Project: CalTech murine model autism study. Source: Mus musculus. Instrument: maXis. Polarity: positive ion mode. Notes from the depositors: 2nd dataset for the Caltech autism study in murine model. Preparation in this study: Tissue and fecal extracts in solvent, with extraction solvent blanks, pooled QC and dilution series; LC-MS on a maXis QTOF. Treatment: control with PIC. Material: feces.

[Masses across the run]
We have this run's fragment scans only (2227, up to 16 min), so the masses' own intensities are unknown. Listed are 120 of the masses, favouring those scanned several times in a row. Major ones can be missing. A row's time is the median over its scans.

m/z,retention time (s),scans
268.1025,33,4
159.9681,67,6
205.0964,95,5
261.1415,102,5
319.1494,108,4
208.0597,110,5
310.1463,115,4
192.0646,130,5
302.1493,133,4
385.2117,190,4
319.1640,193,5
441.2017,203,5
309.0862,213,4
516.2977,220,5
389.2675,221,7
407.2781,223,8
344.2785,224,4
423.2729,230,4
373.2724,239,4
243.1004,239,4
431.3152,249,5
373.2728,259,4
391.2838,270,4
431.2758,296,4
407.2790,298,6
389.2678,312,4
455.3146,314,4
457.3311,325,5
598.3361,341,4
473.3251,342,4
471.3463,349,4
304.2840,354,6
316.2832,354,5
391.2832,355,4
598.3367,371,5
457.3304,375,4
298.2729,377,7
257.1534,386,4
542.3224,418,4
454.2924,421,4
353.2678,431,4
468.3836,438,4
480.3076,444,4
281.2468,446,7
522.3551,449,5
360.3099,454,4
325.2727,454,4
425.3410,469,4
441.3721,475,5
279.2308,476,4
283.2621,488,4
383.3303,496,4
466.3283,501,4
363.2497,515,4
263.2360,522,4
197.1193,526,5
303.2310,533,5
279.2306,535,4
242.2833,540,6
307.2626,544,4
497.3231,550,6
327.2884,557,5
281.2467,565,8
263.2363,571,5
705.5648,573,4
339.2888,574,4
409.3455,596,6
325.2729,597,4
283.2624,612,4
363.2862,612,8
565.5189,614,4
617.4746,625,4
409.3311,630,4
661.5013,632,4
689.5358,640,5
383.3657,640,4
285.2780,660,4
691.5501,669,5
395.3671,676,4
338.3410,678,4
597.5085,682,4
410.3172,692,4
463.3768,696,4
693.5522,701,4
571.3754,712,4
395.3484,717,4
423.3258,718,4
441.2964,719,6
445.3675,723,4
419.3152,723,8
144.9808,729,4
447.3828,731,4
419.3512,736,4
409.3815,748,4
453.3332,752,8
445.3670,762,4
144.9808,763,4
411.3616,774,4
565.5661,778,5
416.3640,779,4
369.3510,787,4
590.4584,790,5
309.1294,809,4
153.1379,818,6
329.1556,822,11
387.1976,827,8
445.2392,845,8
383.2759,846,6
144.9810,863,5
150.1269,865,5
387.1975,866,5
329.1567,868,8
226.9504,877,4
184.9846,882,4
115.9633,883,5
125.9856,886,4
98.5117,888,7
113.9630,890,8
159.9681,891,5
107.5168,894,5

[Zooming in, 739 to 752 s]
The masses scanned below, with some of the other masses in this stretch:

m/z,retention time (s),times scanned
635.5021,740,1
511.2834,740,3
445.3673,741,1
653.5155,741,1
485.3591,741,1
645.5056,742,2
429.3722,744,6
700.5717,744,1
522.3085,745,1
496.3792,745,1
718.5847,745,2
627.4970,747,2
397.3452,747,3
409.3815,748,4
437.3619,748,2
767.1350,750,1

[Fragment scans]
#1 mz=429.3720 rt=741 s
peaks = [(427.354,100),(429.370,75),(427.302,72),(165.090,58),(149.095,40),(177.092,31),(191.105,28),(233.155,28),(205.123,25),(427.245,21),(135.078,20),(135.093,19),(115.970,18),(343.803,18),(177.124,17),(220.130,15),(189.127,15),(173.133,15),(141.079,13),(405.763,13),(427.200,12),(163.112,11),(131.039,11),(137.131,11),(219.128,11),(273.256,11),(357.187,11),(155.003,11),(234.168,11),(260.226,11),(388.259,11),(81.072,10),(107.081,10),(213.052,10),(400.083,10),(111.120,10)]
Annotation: Best ion formula, uncertain: C29H49O2+.

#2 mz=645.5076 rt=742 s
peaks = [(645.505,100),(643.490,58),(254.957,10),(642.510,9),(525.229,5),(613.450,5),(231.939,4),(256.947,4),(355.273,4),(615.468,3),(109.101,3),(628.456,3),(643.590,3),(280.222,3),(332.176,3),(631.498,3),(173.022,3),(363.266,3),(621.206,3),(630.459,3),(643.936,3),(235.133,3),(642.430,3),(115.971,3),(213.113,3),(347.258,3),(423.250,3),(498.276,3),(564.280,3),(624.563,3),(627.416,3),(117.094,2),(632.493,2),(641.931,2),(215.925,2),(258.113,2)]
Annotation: Best ion formula, uncertain: C40H69O6+.

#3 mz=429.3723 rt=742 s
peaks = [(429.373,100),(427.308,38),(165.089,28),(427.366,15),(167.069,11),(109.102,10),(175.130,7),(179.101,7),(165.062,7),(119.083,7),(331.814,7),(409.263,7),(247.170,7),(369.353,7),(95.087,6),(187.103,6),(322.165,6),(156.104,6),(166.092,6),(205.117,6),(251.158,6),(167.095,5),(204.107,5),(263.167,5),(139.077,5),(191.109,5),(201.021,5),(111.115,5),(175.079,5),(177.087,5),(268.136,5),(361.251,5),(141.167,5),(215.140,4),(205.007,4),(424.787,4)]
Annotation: Ion formula C29H49O2+; adduct and structure open. A better scan would help confirm this.

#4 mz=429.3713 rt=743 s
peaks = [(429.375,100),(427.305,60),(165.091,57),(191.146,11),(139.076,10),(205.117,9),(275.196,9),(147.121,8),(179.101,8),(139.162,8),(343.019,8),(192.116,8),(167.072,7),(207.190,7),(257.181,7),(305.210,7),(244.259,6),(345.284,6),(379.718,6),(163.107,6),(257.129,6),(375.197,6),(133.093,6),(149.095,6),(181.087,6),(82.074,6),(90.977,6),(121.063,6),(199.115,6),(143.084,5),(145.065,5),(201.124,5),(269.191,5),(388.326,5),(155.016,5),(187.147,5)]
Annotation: Fragments with one fitting formula: 165.091 C10H13O2+, 163.107 C6H15N2O3+.

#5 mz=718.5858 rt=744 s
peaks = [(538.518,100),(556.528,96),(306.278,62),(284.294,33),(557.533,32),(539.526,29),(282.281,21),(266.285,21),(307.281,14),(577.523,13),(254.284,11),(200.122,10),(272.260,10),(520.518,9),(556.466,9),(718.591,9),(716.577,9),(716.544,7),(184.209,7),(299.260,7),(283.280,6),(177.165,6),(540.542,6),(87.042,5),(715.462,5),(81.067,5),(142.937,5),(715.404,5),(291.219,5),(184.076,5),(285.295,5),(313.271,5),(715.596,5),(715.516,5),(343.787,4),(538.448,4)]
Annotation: A weak lead: HexCer 34:0;O3, C40H79NO9, [M+H]+.
Peak formulas, by exact mass: m/z 184.076 C12H10NO+; m/z 254.284 C17H36N+; m/z 284.294 C18H38NO+; m/z 306.278 C20H36NO+; m/z 313.271 C19H37O3+; m/z 538.518 C34H68NO3+; m/z 556.528 C34H70NO4+

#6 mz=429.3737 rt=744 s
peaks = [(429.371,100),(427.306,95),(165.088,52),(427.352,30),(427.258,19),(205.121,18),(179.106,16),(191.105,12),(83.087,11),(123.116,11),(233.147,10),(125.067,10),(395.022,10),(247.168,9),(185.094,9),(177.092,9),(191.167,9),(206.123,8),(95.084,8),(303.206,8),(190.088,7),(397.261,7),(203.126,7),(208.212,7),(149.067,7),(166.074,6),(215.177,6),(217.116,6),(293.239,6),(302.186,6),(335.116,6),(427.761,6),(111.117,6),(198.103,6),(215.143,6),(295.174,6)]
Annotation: Ion formula C29H49O2+; adduct and structure open. A better scan would help confirm this.

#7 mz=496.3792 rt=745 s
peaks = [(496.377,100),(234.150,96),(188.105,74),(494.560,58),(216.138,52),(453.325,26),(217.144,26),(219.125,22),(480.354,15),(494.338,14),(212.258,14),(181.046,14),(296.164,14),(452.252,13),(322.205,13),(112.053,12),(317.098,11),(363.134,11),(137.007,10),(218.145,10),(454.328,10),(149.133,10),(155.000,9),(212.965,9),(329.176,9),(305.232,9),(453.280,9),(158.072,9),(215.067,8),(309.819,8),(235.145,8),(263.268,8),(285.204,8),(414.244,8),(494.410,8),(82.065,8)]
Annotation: Best ion formula, uncertain: C32H50NO3+. A better scan would help confirm this.

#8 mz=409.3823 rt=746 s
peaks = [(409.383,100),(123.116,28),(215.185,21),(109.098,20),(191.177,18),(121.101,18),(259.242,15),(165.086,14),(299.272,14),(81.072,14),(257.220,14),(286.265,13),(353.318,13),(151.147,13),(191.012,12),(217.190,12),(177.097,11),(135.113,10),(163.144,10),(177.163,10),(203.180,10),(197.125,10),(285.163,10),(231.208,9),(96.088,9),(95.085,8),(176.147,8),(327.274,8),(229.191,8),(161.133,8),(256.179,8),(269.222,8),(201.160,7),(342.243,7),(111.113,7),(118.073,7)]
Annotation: Best ion formula, uncertain: C30H49+.

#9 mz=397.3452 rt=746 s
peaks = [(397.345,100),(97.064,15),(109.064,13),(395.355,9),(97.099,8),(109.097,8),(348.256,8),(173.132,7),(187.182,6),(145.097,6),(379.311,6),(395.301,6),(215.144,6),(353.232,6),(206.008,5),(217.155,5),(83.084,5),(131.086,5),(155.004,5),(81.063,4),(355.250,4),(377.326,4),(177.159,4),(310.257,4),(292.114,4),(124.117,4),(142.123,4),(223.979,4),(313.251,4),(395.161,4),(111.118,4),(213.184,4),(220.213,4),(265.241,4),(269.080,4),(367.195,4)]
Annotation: Best ion formula, uncertain: C28H45O+.

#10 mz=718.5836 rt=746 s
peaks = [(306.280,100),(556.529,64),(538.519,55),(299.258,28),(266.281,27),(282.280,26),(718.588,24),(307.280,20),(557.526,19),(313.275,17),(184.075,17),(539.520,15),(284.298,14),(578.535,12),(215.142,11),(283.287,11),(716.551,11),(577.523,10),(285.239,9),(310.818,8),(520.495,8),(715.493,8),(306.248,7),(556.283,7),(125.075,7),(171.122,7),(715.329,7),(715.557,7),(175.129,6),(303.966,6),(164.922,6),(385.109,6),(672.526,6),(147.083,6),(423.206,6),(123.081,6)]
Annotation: Ion formula C40H80NO9+; adduct and structure open.

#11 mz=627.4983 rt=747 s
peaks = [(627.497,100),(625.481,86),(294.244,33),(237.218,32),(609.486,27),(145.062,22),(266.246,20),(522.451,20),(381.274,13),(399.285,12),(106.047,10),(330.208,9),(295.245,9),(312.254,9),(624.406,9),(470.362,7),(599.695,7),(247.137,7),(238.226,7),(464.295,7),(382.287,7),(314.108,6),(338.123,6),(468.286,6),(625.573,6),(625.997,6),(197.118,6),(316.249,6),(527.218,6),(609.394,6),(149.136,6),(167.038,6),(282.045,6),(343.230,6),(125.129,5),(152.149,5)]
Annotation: Best ion formula, uncertain: C40H67O5+. A better scan would help confirm this.

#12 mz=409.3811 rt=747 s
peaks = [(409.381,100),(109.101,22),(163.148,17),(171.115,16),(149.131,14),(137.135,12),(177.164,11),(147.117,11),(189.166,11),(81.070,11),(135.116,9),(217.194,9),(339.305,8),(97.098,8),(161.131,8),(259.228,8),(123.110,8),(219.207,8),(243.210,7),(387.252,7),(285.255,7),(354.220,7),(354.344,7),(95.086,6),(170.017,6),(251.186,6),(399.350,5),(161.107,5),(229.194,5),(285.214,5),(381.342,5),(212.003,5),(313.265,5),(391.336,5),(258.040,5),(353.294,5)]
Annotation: Best ion formula, uncertain: C30H49+.

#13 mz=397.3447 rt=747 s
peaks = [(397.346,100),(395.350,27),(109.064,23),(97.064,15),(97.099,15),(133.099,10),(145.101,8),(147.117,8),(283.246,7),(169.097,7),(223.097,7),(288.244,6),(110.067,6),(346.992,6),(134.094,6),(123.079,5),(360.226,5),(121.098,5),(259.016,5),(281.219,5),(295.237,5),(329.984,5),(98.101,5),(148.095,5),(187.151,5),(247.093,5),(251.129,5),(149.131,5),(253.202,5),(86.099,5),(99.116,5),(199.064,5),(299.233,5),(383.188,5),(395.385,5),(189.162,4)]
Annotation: Best ion formula, uncertain: C28H45O+.

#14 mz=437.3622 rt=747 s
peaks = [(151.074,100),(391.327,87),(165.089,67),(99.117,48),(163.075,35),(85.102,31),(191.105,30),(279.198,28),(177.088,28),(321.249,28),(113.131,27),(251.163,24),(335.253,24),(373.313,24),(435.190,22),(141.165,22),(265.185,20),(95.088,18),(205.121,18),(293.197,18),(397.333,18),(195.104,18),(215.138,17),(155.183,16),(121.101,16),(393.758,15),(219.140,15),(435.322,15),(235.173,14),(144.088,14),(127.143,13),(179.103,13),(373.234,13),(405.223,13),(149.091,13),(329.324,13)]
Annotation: Ion formula C27H49O4+; adduct and structure open. A better scan would help confirm this. Some main peaks are unassigned, so the spectrum may be mixed.

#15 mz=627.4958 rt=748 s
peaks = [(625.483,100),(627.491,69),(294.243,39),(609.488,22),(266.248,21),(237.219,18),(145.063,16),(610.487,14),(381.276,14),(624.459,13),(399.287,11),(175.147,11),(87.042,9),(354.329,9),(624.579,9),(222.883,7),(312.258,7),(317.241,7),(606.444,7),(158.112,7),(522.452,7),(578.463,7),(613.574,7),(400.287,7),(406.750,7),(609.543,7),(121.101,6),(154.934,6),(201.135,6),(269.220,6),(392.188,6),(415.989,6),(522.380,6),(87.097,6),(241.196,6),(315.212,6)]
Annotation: Fragments with one fitting formula: 121.101 C9H13+.

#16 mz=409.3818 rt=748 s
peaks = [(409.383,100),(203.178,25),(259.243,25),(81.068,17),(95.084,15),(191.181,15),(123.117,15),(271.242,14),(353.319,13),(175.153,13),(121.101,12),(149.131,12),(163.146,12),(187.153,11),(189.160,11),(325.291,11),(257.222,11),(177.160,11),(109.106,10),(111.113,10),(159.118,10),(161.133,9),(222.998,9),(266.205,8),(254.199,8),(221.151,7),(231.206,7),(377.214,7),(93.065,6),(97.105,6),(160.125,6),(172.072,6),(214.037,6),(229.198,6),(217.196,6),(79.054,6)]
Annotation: Ion formula C30H49+; adduct and structure open.

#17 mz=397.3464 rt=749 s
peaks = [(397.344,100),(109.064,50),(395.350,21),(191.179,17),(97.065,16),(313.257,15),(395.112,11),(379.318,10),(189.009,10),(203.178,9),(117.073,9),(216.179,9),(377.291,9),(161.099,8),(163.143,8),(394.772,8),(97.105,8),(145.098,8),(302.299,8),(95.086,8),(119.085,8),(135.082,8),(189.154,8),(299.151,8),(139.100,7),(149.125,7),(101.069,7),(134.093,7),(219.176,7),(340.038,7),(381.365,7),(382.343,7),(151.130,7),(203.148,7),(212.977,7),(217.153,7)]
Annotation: Best ion formula, uncertain: C28H45O+.

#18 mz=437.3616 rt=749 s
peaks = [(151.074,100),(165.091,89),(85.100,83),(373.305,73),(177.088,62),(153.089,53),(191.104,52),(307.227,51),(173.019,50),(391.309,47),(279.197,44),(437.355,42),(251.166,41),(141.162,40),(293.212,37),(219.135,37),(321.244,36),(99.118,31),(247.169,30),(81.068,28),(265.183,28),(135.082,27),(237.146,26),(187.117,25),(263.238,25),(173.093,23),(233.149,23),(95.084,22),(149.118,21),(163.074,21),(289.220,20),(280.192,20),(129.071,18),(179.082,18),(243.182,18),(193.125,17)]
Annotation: Best ion formula, uncertain: C27H49O4+. Some main peaks are unassigned, so the spectrum may be mixed.

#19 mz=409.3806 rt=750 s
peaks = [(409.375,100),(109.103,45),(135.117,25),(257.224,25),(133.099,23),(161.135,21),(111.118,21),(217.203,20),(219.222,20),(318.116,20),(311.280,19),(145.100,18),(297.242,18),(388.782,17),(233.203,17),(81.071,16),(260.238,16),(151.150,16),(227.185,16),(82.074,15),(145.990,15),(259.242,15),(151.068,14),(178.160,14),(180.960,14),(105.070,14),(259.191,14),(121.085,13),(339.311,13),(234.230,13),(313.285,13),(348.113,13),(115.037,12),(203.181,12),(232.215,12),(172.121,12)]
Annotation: Fragments with one fitting formula: 145.100 C11H13+, 135.117 C10H15+, 121.085 C5H13O3+, 105.070 C8H9+.

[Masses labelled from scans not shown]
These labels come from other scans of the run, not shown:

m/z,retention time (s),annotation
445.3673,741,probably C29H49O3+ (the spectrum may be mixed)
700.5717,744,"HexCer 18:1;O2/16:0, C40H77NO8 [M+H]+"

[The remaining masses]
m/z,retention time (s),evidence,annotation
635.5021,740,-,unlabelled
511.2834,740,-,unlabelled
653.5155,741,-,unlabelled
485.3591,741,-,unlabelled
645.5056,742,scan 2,tentatively C40H69O6+
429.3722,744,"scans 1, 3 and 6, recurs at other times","tentatively C29H49O2+ (perhaps background, or a peak's tail)"
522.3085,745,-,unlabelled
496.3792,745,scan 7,tentatively C32H50NO3+
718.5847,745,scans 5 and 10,"tentatively HexCer 34:0;O3, C40H79NO9 [M+H]+"
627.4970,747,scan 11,tentatively C40H67O5+
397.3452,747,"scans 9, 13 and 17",tentatively C28H45O+
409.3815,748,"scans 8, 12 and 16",tentatively C30H49+
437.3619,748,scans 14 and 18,probably C27H49O4+ (the spectrum may be mixed)
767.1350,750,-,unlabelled